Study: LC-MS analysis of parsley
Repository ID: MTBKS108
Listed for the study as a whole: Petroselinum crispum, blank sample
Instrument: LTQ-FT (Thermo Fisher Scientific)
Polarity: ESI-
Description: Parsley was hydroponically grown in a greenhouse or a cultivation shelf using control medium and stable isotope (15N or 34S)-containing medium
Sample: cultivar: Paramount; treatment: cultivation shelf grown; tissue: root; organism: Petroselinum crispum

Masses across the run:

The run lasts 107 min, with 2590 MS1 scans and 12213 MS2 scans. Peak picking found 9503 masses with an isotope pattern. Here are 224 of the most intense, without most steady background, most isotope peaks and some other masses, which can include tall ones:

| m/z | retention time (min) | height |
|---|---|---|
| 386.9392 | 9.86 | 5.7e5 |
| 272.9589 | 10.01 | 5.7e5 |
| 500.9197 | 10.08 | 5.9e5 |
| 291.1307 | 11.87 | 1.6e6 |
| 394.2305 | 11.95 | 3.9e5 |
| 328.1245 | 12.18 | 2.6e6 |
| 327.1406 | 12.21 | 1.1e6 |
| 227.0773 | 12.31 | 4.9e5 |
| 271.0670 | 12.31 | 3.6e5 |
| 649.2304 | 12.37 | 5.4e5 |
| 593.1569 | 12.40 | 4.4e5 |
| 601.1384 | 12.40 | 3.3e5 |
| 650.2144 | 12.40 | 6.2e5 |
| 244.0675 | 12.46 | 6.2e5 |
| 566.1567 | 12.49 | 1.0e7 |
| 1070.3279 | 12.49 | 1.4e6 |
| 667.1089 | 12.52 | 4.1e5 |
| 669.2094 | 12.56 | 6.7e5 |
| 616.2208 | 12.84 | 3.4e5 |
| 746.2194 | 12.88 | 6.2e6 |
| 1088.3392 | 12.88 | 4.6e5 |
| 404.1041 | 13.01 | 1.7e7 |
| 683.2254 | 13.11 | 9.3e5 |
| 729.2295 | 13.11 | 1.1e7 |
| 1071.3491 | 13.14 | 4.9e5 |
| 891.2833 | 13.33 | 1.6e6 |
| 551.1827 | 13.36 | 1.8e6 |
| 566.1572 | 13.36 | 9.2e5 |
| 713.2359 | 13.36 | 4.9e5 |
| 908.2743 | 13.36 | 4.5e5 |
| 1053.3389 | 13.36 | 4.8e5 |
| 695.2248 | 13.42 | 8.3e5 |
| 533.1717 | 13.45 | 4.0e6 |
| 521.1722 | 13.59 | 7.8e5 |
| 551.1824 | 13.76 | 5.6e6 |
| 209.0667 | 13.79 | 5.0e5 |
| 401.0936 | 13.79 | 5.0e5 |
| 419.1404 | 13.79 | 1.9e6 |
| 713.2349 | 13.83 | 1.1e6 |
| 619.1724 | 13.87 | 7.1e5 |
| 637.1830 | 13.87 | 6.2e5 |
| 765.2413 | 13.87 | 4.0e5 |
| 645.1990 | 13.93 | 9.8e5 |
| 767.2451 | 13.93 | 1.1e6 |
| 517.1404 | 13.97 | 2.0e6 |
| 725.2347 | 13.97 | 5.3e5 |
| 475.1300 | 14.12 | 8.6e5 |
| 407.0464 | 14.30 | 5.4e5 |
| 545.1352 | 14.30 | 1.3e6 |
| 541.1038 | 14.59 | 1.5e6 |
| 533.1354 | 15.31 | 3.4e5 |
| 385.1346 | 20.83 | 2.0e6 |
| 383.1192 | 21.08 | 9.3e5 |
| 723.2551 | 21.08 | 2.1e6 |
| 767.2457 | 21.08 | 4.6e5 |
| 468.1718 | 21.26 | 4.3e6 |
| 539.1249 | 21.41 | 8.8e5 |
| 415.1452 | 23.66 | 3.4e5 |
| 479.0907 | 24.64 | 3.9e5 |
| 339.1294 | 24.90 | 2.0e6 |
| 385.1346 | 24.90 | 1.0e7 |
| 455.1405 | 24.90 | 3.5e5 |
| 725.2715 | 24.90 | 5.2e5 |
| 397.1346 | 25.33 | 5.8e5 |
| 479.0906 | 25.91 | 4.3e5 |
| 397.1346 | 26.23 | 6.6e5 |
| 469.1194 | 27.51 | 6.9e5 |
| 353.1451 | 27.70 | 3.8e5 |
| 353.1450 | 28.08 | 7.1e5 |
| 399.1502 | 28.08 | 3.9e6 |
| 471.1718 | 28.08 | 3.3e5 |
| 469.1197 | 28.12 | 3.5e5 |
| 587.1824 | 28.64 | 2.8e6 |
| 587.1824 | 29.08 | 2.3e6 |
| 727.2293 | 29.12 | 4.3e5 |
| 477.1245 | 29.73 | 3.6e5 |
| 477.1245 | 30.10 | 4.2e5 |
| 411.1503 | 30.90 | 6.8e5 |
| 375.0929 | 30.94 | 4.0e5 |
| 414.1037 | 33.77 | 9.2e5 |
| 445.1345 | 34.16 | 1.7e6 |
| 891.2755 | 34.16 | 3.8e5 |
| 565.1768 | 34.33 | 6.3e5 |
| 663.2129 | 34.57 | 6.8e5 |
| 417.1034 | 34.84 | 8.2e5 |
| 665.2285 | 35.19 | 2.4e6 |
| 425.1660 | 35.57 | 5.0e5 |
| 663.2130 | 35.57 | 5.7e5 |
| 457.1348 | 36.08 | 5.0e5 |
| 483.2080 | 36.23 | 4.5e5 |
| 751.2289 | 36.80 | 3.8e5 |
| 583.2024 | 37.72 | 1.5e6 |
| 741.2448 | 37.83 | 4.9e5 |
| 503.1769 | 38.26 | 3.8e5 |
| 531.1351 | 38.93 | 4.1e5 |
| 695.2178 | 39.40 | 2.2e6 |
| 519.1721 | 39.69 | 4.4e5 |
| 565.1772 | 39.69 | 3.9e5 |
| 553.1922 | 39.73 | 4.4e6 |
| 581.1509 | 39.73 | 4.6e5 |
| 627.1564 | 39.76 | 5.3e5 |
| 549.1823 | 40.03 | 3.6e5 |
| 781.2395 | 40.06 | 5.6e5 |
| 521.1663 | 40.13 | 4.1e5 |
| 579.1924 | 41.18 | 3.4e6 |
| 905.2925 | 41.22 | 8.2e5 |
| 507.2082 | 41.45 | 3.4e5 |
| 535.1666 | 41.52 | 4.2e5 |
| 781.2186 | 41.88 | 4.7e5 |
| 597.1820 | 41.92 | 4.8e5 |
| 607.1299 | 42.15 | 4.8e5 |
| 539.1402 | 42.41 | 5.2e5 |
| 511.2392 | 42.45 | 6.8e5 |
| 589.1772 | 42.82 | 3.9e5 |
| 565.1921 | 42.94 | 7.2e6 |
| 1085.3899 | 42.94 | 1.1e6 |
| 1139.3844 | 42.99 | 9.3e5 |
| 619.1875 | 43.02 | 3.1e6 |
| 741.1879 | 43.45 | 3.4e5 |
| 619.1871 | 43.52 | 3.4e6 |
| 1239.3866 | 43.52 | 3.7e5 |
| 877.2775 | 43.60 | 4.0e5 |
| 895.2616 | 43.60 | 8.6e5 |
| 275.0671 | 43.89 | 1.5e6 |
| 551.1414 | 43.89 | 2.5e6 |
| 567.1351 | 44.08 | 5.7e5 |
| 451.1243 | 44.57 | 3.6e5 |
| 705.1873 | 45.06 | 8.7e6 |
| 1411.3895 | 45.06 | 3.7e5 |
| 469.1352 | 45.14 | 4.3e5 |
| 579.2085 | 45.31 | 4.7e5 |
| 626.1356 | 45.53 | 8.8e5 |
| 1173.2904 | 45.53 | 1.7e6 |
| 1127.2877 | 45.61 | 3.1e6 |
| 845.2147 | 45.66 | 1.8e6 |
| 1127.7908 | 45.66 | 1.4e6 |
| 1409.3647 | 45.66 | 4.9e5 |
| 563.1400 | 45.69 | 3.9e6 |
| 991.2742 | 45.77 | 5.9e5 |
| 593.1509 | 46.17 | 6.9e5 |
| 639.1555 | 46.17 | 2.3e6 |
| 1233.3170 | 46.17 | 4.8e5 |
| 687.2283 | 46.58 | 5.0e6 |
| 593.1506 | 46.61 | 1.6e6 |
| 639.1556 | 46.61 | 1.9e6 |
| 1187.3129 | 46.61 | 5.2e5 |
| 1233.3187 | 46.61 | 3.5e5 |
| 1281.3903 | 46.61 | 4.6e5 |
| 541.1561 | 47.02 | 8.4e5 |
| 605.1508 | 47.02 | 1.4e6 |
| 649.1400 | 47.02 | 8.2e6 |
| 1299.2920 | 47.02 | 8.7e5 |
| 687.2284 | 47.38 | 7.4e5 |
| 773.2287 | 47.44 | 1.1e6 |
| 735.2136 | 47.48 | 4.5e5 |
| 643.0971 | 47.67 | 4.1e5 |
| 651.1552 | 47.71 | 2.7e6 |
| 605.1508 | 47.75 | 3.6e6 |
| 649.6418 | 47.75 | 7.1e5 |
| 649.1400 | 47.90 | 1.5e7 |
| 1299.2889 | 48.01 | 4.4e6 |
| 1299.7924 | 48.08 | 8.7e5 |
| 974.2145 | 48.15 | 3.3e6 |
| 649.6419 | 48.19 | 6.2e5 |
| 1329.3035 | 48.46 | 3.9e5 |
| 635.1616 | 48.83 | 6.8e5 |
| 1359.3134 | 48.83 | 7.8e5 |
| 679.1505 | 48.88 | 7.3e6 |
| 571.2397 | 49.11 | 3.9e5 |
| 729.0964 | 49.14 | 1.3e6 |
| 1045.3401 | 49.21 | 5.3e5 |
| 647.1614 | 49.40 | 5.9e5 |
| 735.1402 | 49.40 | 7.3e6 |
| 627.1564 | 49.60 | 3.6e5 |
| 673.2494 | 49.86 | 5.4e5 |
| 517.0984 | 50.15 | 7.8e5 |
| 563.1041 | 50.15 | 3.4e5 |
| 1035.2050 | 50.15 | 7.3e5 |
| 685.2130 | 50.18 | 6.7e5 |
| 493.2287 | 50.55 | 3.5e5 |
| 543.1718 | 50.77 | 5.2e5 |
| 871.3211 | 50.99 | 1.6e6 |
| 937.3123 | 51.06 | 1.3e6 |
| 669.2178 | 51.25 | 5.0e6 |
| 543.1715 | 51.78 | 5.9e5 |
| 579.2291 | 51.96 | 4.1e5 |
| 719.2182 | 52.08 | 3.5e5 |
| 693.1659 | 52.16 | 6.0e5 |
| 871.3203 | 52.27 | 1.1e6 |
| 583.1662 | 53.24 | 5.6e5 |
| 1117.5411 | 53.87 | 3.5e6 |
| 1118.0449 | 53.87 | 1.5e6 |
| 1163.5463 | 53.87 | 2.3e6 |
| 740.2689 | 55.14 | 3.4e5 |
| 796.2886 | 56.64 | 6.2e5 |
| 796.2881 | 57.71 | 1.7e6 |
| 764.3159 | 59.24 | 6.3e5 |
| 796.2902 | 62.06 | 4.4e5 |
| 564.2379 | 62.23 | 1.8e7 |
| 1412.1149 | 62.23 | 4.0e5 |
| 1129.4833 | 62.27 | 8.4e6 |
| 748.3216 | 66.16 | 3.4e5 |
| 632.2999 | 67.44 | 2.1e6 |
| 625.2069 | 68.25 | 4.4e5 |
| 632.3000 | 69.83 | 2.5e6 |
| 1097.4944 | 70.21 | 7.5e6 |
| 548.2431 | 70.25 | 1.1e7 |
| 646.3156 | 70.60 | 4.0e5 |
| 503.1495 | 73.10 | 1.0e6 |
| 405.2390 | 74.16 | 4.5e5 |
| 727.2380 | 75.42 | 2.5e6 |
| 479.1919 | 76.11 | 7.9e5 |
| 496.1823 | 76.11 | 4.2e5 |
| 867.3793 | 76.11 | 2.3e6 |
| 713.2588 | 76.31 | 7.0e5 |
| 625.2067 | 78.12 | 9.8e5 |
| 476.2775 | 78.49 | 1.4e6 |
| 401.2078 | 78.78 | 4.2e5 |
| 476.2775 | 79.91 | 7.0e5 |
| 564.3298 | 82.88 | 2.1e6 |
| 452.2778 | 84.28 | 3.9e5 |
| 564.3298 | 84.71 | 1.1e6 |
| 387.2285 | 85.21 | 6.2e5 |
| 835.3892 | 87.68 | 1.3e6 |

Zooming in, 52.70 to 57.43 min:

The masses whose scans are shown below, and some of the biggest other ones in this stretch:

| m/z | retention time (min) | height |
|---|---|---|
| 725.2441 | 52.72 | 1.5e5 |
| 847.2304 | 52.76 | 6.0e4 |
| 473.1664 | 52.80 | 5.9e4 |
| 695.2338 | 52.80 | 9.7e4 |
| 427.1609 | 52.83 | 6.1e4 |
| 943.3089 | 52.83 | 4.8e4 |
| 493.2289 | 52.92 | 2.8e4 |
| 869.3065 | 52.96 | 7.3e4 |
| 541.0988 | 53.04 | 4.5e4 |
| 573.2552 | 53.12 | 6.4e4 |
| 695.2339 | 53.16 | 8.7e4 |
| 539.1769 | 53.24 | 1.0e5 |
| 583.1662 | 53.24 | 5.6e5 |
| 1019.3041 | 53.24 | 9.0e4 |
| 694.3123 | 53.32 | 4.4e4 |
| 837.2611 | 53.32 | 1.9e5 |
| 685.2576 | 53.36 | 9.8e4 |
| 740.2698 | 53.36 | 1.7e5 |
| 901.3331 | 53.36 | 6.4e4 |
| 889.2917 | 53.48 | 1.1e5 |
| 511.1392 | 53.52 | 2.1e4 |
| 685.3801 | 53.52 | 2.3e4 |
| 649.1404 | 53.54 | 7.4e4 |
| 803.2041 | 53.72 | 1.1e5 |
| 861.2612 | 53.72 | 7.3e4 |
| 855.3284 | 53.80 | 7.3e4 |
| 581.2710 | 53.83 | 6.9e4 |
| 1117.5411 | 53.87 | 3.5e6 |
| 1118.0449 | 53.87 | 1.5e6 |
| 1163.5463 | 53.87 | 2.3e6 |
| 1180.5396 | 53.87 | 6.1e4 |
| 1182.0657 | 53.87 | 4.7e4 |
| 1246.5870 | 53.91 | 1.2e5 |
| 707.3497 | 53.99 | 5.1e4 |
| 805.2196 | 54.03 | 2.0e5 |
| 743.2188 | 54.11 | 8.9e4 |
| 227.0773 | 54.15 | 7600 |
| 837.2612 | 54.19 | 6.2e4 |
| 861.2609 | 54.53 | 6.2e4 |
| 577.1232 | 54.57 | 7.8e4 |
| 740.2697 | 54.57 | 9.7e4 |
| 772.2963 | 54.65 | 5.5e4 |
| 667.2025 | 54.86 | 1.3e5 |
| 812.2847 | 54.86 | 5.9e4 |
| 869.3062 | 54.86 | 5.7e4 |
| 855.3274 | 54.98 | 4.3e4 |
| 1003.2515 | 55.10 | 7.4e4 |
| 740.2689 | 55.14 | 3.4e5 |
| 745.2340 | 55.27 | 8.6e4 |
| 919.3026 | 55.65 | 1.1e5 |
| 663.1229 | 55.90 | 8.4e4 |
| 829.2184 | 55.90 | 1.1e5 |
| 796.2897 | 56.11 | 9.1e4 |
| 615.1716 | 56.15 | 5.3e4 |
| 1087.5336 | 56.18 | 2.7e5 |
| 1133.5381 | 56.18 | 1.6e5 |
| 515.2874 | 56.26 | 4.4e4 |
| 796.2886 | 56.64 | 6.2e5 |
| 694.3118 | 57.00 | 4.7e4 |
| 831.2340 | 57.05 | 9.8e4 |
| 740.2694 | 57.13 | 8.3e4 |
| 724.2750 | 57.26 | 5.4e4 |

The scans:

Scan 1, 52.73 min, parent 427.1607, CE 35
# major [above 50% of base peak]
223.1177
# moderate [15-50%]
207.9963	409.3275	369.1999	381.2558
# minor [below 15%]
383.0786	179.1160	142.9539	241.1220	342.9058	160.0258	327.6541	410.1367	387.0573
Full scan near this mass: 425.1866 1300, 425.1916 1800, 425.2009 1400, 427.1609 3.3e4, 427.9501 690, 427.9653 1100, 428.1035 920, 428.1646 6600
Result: Tentative composition C20H27O10-. Some main peaks are unassigned, so the spectrum may be mixed.

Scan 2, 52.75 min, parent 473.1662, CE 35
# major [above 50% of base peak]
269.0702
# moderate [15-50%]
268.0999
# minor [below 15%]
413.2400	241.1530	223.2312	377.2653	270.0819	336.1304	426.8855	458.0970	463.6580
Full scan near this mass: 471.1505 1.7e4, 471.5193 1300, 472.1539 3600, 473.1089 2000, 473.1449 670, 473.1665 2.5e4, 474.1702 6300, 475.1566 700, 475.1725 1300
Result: Tentative composition C21H29O12-. Another ion of the same compound would help confirm this.

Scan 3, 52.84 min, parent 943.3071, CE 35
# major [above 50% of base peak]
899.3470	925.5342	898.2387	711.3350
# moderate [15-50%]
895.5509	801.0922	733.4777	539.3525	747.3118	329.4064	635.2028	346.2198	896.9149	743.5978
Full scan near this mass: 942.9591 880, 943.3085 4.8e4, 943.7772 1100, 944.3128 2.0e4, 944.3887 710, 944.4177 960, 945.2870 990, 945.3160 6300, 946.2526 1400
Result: Tentative composition C42H55O24-. Some main peaks are unassigned, so the spectrum may be mixed.

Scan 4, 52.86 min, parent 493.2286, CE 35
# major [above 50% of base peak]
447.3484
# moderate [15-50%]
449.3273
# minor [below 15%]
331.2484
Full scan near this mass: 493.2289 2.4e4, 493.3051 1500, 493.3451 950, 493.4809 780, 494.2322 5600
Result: Tentative composition C22H37O12-. This scan alone may not settle the call. Some main peaks are unassigned, so the spectrum may be mixed.

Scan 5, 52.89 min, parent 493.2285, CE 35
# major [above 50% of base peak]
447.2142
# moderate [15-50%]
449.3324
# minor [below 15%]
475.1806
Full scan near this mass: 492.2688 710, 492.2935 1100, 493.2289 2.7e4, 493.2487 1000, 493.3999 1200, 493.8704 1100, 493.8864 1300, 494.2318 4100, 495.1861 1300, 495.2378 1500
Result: Tentative composition C22H37O12-. This scan alone may not settle the call. Some main peaks are unassigned, so the spectrum may be mixed.

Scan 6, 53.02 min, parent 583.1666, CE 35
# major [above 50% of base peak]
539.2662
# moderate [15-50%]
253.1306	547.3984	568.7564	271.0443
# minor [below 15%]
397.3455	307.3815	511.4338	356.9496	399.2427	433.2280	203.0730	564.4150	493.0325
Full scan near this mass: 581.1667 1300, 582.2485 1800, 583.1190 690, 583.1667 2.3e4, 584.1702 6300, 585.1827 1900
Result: Tentative composition C26H31O15-. Some main peaks are unassigned, so the spectrum may be mixed.

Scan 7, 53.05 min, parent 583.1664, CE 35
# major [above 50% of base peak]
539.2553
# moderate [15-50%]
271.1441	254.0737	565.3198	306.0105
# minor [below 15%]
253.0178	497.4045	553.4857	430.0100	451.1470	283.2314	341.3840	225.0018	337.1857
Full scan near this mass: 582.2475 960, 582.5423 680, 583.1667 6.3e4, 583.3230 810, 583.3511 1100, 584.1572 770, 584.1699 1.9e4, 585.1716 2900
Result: Tentative composition C26H31O15-. This scan alone may not settle the call. Some main peaks are unassigned, so the spectrum may be mixed.

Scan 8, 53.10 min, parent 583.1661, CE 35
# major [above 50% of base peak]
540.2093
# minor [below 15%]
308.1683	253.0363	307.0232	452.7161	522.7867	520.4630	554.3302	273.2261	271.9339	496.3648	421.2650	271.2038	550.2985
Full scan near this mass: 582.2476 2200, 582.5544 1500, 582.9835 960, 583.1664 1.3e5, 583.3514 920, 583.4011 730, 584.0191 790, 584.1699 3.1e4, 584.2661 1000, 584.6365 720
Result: Tentative composition C26H31O15-. This scan alone may not settle the call. Some main peaks are unassigned, so the spectrum may be mixed.

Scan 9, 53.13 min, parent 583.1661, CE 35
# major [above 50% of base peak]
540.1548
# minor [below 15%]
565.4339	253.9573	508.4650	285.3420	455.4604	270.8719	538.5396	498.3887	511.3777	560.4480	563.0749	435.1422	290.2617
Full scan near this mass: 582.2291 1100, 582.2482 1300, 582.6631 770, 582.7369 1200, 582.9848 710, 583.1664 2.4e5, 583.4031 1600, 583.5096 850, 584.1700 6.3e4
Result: Tentative composition C26H31O15-. This scan alone may not settle the call. Some main peaks are unassigned, so the spectrum may be mixed.

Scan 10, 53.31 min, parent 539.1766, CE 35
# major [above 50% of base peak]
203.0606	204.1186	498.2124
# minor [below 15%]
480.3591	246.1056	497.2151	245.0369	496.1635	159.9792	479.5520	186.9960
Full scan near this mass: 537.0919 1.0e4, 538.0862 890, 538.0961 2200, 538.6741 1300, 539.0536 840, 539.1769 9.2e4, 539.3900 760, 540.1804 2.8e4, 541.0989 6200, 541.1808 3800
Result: The ion is C25H31O13-. This scan alone may not settle the call. Some main peaks are unassigned, so the spectrum may be mixed.

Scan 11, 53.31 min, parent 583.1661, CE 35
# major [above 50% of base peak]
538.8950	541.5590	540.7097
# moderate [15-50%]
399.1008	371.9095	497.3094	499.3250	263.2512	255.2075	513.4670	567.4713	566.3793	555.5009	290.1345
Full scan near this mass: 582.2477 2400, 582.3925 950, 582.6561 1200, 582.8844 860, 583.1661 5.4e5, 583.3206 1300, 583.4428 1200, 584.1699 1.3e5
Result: Tentative composition C26H31O15-. Some main peaks are unassigned, so the spectrum may be mixed.

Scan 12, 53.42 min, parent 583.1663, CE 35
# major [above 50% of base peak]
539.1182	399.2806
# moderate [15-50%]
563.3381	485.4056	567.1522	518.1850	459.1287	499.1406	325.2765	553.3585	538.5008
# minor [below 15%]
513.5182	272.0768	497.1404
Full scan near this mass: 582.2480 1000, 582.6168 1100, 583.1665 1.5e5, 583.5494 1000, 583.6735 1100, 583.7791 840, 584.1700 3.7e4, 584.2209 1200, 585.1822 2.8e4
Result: Tentative composition C26H31O15-. This scan alone may not settle the call. Some main peaks are unassigned, so the spectrum may be mixed.

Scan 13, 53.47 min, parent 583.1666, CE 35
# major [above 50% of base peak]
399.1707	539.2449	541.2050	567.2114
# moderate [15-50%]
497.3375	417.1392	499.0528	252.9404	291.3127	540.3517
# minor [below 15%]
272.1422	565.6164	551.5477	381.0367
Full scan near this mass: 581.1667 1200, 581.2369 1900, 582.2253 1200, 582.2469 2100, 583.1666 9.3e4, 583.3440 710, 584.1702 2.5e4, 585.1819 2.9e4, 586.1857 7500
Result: Tentative composition C26H31O15-. Some main peaks are unassigned, so the spectrum may be mixed.

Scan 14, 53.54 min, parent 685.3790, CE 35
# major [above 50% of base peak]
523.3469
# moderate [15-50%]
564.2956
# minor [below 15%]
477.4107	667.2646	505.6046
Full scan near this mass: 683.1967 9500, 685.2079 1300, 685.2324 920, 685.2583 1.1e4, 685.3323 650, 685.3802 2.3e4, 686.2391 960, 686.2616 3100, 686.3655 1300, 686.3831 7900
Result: Candidate ion formulas, none certain: C35H57O13-, score 0.67. If right, neutral C35H58O13, [M-H]-. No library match.

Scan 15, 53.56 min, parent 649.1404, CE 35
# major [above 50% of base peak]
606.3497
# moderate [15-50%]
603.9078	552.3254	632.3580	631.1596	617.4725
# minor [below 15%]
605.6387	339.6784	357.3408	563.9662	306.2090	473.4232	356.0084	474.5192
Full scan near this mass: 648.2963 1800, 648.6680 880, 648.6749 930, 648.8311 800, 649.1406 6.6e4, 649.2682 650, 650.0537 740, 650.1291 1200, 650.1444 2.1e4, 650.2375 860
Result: Tentative composition C29H29O17-. Some main peaks are unassigned, so the spectrum may be mixed.

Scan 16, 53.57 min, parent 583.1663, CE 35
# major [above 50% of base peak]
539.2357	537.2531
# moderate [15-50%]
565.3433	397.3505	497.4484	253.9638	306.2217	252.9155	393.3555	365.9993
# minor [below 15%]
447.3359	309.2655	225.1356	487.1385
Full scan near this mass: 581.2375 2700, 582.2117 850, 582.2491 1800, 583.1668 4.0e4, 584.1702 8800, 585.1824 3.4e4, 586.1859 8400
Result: Tentative composition C26H31O15-. This scan alone may not settle the call. Some main peaks are unassigned, so the spectrum may be mixed.

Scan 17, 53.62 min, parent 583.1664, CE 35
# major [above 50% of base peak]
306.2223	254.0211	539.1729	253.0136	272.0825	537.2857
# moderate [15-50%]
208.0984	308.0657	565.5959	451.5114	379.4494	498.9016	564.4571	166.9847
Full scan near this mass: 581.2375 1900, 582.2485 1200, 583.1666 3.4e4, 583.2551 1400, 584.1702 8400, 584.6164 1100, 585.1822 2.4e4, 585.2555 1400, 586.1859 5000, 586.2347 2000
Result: Tentative composition C26H31O15-. This scan alone may not settle the call. Some main peaks are unassigned, so the spectrum may be mixed.

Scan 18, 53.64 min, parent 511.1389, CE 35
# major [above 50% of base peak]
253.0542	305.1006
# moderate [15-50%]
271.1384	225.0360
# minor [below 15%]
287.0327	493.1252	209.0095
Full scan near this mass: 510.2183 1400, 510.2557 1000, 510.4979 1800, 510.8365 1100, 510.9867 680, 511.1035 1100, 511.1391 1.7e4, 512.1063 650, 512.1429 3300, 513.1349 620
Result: Candidate ion formulas, none certain: C22H27N2O10S-, score 0.79. If right, neutral C22H28N2O10S, [M-H]-. Under C22H27N2O10S-: assigned product ions: 305.1006 C20H17OS-, 271.1384 C14H23O3S-, 253.0542 C12H13O4S-, 225.0360 C5H9N2O8-. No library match.

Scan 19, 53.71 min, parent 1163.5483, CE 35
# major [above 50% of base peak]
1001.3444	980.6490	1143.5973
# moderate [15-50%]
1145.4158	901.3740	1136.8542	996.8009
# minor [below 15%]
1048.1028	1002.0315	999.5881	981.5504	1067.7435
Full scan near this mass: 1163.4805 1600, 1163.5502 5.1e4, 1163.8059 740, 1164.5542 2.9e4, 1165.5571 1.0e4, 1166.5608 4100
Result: Tentative composition C55H87O26-. Some main peaks are unassigned, so the spectrum may be mixed.

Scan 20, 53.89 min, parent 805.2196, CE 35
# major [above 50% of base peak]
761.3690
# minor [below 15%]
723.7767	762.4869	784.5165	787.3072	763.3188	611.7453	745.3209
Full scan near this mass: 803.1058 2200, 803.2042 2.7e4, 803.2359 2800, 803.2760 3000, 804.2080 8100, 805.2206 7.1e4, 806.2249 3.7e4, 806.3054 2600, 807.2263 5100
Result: Tentative composition C37H41O20-. This scan alone may not settle the call. Some main peaks are unassigned, so the spectrum may be mixed.

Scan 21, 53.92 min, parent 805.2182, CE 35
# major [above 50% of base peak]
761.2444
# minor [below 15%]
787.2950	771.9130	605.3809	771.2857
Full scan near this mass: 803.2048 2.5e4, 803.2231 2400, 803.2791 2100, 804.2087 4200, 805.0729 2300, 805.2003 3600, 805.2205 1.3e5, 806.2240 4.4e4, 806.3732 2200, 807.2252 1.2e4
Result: Tentative composition C37H41O20-. This scan alone may not settle the call. Some main peaks are unassigned, so the spectrum may be mixed.

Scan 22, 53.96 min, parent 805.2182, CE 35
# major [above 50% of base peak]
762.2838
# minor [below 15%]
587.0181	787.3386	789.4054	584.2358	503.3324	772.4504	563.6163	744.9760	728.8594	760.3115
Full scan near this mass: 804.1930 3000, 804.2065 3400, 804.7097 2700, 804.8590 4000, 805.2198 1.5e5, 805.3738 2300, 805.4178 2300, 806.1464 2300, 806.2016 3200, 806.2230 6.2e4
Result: Tentative composition C37H41O20-. This scan alone may not settle the call. Some main peaks are unassigned, so the spectrum may be mixed.

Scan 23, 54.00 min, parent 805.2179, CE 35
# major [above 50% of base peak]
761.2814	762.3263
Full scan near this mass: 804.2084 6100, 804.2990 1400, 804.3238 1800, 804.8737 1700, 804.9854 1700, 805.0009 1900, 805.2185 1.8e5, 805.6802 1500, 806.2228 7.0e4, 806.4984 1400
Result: Tentative composition C37H41O20-. This scan alone may not settle the call. Some main peaks are unassigned, so the spectrum may be mixed.

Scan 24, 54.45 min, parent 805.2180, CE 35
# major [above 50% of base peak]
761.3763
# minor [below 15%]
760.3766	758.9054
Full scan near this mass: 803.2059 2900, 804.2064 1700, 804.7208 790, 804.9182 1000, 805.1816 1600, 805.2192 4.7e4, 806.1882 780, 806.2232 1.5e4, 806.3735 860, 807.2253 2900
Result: Tentative composition C37H41O20-. This scan alone may not settle the call. Some main peaks are unassigned, so the spectrum may be mixed.

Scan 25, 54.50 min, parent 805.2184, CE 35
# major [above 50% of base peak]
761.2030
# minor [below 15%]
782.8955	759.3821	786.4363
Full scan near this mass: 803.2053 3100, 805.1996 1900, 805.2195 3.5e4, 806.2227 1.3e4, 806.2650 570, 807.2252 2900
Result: Tentative composition C37H41O20-. This scan alone may not settle the call. Some main peaks are unassigned, so the spectrum may be mixed.

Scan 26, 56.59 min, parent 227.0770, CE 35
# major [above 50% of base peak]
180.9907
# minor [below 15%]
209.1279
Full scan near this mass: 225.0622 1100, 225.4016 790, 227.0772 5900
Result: The ion is C7H15O8-. Another ion of the same compound would help confirm this. Some main peaks are unassigned, so the spectrum may be mixed.

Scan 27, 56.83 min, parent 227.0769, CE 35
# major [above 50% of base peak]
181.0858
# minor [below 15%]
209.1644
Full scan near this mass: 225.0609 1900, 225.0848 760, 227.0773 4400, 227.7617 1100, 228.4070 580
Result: The ion is C7H15O8-. Another ion of the same compound would help confirm this. Some main peaks are unassigned, so the spectrum may be mixed.

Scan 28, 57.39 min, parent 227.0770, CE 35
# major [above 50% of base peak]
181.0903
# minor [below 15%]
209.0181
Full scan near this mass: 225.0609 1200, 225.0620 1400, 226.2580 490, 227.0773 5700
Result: The ion is C7H15O8-. Another ion of the same compound would help confirm this. Some main peaks are unassigned, so the spectrum may be mixed.

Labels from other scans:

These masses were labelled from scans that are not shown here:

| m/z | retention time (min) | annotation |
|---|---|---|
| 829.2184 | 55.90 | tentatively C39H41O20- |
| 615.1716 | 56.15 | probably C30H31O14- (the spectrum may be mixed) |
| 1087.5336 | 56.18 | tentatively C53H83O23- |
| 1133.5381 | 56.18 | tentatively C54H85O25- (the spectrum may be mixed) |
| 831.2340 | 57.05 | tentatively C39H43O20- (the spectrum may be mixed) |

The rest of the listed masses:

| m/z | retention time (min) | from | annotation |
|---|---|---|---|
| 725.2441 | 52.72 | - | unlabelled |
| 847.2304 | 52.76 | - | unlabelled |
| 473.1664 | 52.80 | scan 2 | tentatively C21H29O12- |
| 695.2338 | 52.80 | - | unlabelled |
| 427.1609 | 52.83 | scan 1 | tentatively C20H27O10- (the spectrum may be mixed) |
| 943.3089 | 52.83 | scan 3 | tentatively C42H55O24- (the spectrum may be mixed) |
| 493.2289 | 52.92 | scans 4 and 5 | tentatively C22H37O12- (the spectrum may be mixed) |
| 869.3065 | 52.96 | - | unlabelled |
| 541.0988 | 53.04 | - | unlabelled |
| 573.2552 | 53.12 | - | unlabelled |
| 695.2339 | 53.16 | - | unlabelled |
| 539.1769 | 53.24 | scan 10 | probably C25H31O13- (the spectrum may be mixed) |
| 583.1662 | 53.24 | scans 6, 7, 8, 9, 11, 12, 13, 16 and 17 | tentatively C26H31O15- (the spectrum may be mixed) |
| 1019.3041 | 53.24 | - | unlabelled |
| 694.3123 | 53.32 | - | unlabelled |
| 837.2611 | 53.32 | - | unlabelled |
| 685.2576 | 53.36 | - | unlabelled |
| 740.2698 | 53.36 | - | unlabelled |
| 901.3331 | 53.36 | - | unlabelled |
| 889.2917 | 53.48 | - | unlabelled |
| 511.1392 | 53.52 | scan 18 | unlabelled |
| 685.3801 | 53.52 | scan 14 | unlabelled |
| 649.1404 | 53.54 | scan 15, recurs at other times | tentatively C29H29O17- (the spectrum may be mixed) (perhaps background, or a peak's tail) |
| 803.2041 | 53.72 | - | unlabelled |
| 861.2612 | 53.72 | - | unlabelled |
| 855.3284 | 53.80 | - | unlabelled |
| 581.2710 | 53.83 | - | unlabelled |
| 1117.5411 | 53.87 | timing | probably [M-H]- of the molecule that gives 1163.5463 (tentatively C54H86O24) |
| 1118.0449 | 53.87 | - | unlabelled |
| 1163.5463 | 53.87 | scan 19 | tentatively C55H87O26- (the spectrum may be mixed), which with 1117.5411 and 1180.5396 fits [M+HCOO]- of C54H86O24 |
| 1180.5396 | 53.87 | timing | probably [M+NO3]- of the molecule that gives 1163.5463 (tentatively C54H86O24) |
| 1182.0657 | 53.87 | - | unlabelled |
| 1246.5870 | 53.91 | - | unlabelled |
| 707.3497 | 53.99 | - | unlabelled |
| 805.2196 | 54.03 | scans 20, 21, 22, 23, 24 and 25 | tentatively C37H41O20- (the spectrum may be mixed) |
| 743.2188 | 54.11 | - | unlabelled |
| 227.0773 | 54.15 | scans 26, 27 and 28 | probably C7H15O8- (the spectrum may be mixed) |
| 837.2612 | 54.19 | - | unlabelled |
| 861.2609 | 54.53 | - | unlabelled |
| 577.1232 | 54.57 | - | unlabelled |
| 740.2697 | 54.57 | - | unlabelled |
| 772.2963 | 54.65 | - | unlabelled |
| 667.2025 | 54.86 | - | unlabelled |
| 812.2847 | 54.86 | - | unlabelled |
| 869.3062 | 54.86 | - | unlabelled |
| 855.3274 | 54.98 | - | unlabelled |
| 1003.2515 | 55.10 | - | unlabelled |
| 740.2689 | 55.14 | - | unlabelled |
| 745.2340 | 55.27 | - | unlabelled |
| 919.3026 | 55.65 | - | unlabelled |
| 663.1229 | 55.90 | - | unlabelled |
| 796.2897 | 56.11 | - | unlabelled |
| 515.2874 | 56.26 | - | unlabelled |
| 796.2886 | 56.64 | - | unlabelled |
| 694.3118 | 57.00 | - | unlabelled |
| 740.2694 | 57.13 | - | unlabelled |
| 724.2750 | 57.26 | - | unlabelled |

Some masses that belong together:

- At 53.87 min, 3 masses probably come from one molecule, C54H86O24: 1163.5463 [M+HCOO]-, 1117.5411 [M-H]- and 1180.5396 [M+NO3]-.